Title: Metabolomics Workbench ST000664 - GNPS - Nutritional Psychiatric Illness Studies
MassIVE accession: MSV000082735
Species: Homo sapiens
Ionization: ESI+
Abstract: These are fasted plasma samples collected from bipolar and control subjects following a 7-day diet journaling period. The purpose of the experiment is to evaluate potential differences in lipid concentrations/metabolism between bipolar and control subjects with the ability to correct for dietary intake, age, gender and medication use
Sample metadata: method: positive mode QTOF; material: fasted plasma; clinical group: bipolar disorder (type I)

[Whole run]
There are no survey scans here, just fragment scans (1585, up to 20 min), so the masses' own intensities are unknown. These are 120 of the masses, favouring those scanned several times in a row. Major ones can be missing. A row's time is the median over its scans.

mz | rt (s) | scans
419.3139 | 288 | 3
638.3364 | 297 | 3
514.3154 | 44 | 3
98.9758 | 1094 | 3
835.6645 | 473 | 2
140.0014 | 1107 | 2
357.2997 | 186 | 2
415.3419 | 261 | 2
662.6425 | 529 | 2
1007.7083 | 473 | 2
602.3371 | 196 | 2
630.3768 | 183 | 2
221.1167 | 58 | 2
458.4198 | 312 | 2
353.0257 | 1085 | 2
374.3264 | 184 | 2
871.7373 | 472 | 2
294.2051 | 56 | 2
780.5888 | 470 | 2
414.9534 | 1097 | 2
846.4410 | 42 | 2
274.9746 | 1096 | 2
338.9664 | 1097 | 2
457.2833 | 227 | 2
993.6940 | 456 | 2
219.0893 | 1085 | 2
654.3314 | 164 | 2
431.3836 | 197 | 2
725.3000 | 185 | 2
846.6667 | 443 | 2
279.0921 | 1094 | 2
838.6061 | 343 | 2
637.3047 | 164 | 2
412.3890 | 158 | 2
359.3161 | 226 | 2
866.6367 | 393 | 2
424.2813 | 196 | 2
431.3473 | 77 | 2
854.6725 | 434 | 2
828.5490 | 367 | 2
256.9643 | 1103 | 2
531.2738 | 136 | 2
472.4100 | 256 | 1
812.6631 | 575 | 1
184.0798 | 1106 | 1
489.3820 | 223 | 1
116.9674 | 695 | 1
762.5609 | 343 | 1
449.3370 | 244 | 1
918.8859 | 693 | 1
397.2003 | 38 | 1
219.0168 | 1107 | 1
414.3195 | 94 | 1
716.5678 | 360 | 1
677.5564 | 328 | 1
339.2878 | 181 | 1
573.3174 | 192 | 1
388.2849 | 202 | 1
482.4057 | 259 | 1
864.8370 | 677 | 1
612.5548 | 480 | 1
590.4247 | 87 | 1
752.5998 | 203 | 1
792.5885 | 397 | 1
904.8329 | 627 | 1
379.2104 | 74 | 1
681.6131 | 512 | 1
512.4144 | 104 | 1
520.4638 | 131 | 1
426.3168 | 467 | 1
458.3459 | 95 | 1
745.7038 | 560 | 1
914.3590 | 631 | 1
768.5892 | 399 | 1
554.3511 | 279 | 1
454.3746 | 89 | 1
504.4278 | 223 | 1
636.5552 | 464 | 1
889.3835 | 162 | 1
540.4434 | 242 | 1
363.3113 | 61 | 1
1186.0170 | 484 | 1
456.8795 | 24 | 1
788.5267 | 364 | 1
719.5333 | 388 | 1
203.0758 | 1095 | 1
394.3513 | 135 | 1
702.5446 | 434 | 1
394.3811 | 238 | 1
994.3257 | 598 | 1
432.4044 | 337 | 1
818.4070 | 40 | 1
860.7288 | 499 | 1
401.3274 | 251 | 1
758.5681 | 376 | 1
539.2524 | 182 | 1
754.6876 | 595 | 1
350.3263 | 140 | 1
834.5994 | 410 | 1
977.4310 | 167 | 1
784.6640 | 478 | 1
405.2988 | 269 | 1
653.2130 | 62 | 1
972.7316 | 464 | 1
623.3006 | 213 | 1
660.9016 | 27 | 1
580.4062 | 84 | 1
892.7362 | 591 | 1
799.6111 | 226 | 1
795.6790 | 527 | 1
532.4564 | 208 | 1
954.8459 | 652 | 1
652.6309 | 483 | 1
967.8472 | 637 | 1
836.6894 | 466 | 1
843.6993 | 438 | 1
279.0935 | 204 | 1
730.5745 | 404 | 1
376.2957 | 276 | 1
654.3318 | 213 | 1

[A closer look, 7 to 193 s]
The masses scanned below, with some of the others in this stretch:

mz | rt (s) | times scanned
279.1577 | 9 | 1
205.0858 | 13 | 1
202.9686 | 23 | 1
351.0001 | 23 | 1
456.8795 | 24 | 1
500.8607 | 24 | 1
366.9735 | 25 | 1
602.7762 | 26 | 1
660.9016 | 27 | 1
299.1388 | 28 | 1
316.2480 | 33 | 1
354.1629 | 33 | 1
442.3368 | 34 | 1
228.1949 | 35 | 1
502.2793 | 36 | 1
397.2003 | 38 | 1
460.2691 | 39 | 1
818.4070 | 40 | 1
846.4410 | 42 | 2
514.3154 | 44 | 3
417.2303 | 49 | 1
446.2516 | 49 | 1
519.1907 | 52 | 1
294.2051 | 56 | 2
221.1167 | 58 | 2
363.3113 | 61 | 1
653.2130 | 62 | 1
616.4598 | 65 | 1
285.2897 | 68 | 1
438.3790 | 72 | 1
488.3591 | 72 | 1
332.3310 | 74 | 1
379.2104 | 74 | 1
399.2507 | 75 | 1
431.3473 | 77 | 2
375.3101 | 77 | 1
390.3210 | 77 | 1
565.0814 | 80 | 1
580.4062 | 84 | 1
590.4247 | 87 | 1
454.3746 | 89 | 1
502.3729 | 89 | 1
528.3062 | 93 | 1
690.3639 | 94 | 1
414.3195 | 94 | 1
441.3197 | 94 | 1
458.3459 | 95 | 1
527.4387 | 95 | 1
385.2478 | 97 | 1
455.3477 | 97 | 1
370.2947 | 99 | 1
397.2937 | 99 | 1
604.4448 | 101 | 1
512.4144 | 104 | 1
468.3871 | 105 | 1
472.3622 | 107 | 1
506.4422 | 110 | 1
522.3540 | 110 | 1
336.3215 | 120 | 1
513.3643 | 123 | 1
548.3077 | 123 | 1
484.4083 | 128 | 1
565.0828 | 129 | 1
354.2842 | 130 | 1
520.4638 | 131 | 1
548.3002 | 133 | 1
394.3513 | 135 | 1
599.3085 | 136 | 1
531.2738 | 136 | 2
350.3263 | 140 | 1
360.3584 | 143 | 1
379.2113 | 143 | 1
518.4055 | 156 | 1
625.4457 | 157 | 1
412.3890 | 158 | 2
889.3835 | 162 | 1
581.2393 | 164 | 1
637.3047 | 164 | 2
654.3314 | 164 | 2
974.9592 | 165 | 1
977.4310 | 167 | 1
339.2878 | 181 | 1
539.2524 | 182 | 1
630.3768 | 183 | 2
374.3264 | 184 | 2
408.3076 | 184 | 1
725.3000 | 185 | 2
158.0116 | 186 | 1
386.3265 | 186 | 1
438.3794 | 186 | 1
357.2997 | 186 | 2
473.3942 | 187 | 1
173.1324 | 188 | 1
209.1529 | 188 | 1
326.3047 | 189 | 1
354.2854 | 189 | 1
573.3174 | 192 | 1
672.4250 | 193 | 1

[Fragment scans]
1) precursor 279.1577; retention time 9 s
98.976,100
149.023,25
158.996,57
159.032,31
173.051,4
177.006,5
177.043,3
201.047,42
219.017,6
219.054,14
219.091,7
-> Probably not a sample metabolite as such: calcium adduct ion, CaC10H27N2O4+. (p = 0.73)

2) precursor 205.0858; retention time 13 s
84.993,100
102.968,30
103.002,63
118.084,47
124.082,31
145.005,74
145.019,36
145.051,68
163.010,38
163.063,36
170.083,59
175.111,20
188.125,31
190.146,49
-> Unassigned.

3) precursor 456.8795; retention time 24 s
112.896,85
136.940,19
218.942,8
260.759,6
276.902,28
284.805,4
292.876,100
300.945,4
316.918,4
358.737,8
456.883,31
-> Reads as inorganic or metal-containing ion. (p = 0.80)

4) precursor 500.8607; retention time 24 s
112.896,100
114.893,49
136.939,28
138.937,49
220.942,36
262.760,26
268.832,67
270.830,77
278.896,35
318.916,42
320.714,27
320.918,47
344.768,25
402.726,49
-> Reads as inorganic or metal-containing ion. (p = 0.80)

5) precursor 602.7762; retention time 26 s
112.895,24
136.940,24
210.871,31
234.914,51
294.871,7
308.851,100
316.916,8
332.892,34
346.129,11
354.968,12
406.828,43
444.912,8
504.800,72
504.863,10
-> Reads as inorganic or metal-containing ion. (p = 0.80)

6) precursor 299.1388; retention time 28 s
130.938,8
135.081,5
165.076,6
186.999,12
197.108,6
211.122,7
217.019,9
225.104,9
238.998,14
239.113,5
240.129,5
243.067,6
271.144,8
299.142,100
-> Tentative composition C17H19N2O3+. A better scan would help confirm this.

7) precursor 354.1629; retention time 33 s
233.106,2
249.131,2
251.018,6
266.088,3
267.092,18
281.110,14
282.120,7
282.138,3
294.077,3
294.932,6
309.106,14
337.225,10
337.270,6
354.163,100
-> Losses from the precursor: C2H7N to 309.106.

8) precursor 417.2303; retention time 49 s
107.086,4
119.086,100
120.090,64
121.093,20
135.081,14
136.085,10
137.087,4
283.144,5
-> Low-mass fragments fit 119.086 C9H11+. Tentative formulas, best first: C23H34N2O3P+, score 0.09.

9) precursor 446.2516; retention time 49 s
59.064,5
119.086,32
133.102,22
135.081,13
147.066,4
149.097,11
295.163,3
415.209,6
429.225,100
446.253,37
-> Losses from the precursor: NH3 to 429.225. Low-mass fragments fit 149.097 C10H13O+, 133.102 C10H13+, 119.086 C9H11+. Tentative formulas, best first: C20H36N3O8+, score 0.20.

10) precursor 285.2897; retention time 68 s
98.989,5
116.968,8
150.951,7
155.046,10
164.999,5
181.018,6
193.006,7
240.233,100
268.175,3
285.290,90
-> Ion C17H37N2O+, likely [M+H]+ of C17H36N2O; structure open. (p = 0.76).
Candidates for C17H36N2O [M+H]+, with the chance of each: N-[3-(Dimethylamino)propyl]dodecanamide, CCCCCCCCCCCC(=O)NCCCN(C)C, p=0.31; N-[2-(dimethylamino)ethyl]tridecanamide, CCCCCCCCCCCCC(=O)NCCN(C)C, p=0.09; something else, p=0.60
Peak formulas, by exact mass: 240.233 C15H30NO+ loss of C2H7N; 285.290 C17H37N2O+ precursor

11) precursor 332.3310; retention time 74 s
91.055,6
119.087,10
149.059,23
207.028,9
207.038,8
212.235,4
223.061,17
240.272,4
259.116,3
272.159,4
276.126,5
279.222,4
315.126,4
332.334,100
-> The ion is C23H42N+. A better scan would help confirm this.

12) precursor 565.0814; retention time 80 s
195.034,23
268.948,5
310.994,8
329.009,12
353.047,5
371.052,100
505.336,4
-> Tentative formulas, best first: C16H27N2O16P2+, score 0.17.

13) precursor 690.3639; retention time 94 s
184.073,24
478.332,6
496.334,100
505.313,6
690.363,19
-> Tentative formulas, best first: C40H52NO9+, score 0.12.

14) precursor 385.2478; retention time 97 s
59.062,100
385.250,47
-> Tentative composition C23H33N2O3+. Much of the strong signal is not assigned to this ion.

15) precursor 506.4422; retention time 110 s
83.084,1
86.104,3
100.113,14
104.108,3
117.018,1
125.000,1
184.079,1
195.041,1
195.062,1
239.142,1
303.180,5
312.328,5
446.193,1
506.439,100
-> Low-mass fragments fit 104.108 C5H14NO+, 100.113 C6H14N+. Possible markers: 104.108 (choline).

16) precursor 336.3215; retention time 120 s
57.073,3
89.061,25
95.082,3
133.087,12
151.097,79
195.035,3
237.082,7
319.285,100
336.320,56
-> Low-mass fragments fit 133.087 C6H13O3+, 89.061 C4H9O2+. Possible markers: 89.061 (polyethylene glycol unit).

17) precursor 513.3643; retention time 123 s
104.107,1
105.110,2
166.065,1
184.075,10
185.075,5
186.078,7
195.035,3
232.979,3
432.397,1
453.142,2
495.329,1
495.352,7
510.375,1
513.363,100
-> Low-mass fragments fit 104.107 C5H14NO+.

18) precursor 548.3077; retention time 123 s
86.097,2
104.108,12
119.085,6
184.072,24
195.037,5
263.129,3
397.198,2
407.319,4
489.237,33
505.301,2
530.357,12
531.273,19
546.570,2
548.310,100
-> Losses from the precursor: C3H9N to 489.237. Low-mass fragments fit 104.108 C5H14NO+, 86.097 C5H12N+. Possible markers: 104.108 (choline).

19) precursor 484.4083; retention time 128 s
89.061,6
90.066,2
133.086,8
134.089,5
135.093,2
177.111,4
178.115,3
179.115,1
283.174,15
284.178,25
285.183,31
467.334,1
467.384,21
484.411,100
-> Losses from the precursor: NH3 to 467.384. Low-mass fragments fit 89.061 C4H9O2+. Possible markers: 89.061 (polyethylene glycol unit).

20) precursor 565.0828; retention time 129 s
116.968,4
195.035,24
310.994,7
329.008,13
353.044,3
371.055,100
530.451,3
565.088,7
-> Tentative formulas, best first: C16H27N2O16P2+, score 0.19.

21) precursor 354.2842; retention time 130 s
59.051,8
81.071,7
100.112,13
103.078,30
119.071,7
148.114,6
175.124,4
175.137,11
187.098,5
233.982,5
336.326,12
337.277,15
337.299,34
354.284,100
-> Tentative composition C17H40NO6+. A better scan would help confirm this.

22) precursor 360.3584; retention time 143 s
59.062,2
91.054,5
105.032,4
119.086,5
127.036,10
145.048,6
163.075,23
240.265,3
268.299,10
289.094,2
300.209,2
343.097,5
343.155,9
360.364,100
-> The ion is C25H46N+.

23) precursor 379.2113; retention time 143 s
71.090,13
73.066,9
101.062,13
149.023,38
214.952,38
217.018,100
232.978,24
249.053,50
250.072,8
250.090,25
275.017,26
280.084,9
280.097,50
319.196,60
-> The ion is C21H31O6+. A better scan would help confirm this. Much of the strong signal is not assigned to this ion.

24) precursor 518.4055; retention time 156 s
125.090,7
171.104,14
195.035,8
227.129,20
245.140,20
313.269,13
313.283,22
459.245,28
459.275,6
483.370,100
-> Tentative composition C28H56NO7+.
Peak formulas, by exact mass: 171.104 C12H13N+•; 227.129 C12H19O4+; 245.140 C12H21O5+; 483.370 C28H51O6+ loss of H2O + NH3

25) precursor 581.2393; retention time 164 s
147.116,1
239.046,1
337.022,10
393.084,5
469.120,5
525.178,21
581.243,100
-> Losses from the precursor: C4H8 to 525.178. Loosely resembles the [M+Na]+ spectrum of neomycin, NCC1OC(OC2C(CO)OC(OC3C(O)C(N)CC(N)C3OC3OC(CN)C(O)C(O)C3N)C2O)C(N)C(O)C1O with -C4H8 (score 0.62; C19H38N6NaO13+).

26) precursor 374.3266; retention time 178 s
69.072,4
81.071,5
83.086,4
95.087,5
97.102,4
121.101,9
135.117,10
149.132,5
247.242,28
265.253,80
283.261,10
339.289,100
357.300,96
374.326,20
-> Lipid MG 18:1 (C21H40O4, [M+NH4]+); chains and positions are not fixed. (p = 0.91).
Peak formulas, by exact mass: 81.071 C6H9+; 95.087 C7H11+; 121.101 C9H13+; 135.117 C10H15+; 247.242 C18H31+; 265.253 C18H33O+; 339.289 C21H39O3+ loss of H2O + NH3; 357.300 C21H41O4+ loss of NH3; 374.326 C21H44NO4+ precursor

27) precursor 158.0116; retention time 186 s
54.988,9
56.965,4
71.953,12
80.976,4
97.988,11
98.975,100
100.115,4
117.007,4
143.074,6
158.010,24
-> Reads as inorganic or metal-containing ion. (p = 0.80)

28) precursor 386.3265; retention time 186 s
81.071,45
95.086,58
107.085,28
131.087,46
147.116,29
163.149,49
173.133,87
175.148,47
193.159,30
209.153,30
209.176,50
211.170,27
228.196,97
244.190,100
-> Tentative composition C22H44NO4+. This ion alone may not settle the call. (p = 0.51).
Peak formulas, by exact mass: 81.071 C6H9+; 95.086 C7H11+; 107.085 C8H11+; 131.087 C10H11+; 147.116 C11H15+; 163.149 C12H19+; 173.133 C13H17+; 175.148 C13H19+; 193.159 C13H21O+; 209.153 C13H21O2+; 211.170 C13H23O2+; 228.196 C13H26NO2+; 244.190 C13H26NO3+

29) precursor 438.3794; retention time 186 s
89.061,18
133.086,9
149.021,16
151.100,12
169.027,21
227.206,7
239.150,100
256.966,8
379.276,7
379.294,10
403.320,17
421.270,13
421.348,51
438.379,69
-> Ion C23H52NO6+, likely [M+NH4]+ of C23H48O6; structure open. (p = 0.91). Class: Organooxygen compounds. A better scan would help confirm this.
Candidates for C23H48O6 [M+NH4]+, with the chance of each: 2-[2-[2-[2-(2-tridecoxyethoxy)ethoxy]ethoxy]ethoxy]ethanol, CCCCCCCCCCCCCOCCOCCOCCOCCOCCO, p=0.34; something else, p=0.66
Peak formulas, by exact mass: 151.100 C9H13NO+•; 239.150 C10H23O6+; 438.379 C23H52NO6+ precursor

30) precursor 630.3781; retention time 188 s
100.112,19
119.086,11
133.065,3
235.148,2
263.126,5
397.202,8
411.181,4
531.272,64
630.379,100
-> Low-mass fragments fit 119.086 C9H11+, 100.112 C6H14N+.

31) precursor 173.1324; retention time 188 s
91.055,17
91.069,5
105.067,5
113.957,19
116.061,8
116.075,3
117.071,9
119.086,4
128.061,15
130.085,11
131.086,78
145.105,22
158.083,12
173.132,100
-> The ion is C13H17+. A better scan would help confirm this. (p = 0.97).
Candidates for C13H18O [M+H-H2O]+, with the chance of each: 2-(5,6,7,8-tetrahydronaphthalen-2-yl)propan-2-ol, CC(C)(O)c1ccc2c(c1)CCCC2, p=0.28; 2-(5,6,7,8-tetrahydronaphthalen-1-yl)propan-2-ol, CC(C)(O)c1cccc2c1CCCC2, p=0.04; something else, p=0.68
Peak formulas, by exact mass: 91.055 C7H7+ loss of C6H10; 116.061 C9H8+•; 117.071 C9H9+ loss of C4H8; 119.086 C9H11+ loss of C4H6; 131.086 C10H11+ loss of C3H6; 173.132 C13H17+ precursor

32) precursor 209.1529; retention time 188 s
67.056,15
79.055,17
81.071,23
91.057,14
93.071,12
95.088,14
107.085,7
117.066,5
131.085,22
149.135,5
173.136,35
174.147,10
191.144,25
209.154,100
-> The ion is C13H21O2+. A better scan would help confirm this.

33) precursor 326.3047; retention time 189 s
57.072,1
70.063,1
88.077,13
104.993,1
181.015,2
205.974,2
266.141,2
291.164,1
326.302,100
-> Low-mass fragments fit 88.077 C4H10NO+. Tentative formulas, best first: C20H40NO2+, score 0.31.

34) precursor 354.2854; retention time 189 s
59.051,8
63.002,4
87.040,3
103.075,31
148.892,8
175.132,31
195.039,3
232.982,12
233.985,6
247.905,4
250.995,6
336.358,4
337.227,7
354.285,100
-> Tentative composition C17H40NO6+. A better scan would help confirm this.

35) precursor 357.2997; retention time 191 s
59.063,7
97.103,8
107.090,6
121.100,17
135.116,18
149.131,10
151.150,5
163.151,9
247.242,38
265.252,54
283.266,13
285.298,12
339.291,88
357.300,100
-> This mass peaks at the same time as that of scan 26, and the two masses fit one molecule, C21H40O4, as [M+NH4]+ there and [M+H]+ here. So this ion is probably C21H41O4+.
Peak formulas, by exact mass: 97.103 C7H13+; 247.242 C18H31+; 265.252 C18H33O+ loss of C3H8O3; 283.266 C18H35O2+ loss of C3H6O2; 339.291 C21H39O3+ loss of H2O; 357.300 C21H41O4+ precursor

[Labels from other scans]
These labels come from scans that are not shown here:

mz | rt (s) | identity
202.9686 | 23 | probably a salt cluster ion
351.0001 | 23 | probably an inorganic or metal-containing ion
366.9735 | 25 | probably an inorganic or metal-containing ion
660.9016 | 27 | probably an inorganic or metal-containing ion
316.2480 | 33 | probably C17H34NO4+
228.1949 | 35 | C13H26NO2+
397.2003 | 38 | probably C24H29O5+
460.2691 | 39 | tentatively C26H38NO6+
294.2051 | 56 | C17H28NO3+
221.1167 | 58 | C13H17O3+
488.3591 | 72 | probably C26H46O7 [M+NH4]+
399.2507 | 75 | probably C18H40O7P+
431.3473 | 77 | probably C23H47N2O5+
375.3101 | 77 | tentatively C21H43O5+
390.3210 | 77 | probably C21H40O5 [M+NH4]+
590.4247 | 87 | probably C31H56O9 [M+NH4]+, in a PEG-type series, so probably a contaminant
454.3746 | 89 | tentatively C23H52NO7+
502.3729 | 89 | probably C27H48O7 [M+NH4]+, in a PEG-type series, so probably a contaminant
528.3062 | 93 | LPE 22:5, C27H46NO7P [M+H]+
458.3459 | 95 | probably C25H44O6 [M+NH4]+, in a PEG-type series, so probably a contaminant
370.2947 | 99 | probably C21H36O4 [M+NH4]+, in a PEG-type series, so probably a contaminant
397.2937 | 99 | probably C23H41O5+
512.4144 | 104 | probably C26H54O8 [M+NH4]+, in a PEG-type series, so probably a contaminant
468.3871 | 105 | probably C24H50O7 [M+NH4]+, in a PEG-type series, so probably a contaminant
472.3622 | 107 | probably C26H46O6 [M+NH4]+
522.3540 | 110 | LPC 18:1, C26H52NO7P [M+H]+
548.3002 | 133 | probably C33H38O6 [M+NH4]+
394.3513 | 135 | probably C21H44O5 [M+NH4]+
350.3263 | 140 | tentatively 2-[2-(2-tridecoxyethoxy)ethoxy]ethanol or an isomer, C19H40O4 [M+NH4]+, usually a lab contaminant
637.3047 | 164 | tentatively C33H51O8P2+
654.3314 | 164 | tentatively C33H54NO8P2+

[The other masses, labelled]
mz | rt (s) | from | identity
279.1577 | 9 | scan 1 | probably a calcium adduct ion
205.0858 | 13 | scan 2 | no label
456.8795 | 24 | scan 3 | probably an inorganic or metal-containing ion
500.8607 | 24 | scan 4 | probably an inorganic or metal-containing ion
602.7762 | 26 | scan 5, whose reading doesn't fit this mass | no label
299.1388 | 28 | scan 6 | tentatively C17H19N2O3+
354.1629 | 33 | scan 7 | no label
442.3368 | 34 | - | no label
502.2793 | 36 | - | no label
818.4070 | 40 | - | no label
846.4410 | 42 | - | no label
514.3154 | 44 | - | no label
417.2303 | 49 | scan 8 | no label
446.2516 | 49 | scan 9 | no label
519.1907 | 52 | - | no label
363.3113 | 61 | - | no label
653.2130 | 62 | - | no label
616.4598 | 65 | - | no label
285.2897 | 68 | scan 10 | probably C17H36N2O [M+H]+
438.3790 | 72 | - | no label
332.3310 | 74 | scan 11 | probably C23H42N+
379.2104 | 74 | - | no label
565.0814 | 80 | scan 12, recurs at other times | no label (perhaps background, or a peak's tail)
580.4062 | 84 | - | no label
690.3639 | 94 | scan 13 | no label
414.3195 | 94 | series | likely a PEG-type polymer or detergent, in a series 44.026 Da apart in neutral mass
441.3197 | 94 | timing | probably [M+H]+ of the molecule that gives 458.3459 (C25H44O6), in a PEG-type series, so probably a contaminant
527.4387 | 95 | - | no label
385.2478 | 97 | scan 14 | tentatively C23H33N2O3+ (the spectrum may be mixed)
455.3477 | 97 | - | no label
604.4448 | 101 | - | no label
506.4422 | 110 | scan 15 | no label
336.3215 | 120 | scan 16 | no label
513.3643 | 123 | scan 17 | no label
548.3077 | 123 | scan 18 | no label
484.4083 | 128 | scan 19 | no label
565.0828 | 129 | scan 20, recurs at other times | no label (perhaps background, or a peak's tail)
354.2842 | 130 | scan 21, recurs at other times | tentatively C17H40NO6+ (perhaps background, or a peak's tail)
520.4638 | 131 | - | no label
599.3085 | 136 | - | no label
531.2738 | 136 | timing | probably [M+H]+ of the molecule that gives 548.3002 (C33H38O6)
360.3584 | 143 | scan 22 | probably C25H46N+
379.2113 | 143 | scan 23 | probably C21H31O6+ (the spectrum may be mixed)
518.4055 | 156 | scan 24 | tentatively C28H56NO7+
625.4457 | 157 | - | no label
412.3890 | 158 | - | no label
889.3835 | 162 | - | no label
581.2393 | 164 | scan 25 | no label
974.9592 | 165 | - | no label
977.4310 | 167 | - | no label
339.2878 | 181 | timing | probably [M+H-H2O]+ of the molecule that gives 374.3264 (MG 18:1)
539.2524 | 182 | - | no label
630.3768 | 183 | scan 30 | no label
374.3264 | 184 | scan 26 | MG 18:1, C21H40O4 [M+NH4]+
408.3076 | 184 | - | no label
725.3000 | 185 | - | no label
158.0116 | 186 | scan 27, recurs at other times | probably an inorganic or metal-containing ion (perhaps background, or a peak's tail)
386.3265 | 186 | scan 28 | tentatively C22H44NO4+
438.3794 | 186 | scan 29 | probably C23H48O6 [M+NH4]+
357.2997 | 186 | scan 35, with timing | probably [M+H]+ of the molecule that gives 374.3264 (MG 18:1)
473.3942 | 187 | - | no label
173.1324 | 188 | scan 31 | probably C13H17+
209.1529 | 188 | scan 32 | probably C13H21O2+
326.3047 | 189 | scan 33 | no label
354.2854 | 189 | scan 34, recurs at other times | tentatively C17H40NO6+ (perhaps background, or a peak's tail)
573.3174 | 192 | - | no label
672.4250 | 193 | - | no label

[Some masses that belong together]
- At 95 s, 2 masses probably come from one molecule, C25H44O6, in a PEG-type series, so probably a contaminant: 458.3459 [M+NH4]+ and 441.3197 [M+H]+.
- At 133 s, 2 masses probably come from one molecule, C33H38O6: 548.3002 [M+NH4]+ and 531.2738 [M+H]+.
- At 184 s, 3 masses probably come from one molecule, MG 18:1 (C21H40O4): 374.3264 [M+NH4]+, 357.2997 [M+H]+ and 339.2878 [M+H-H2O]+.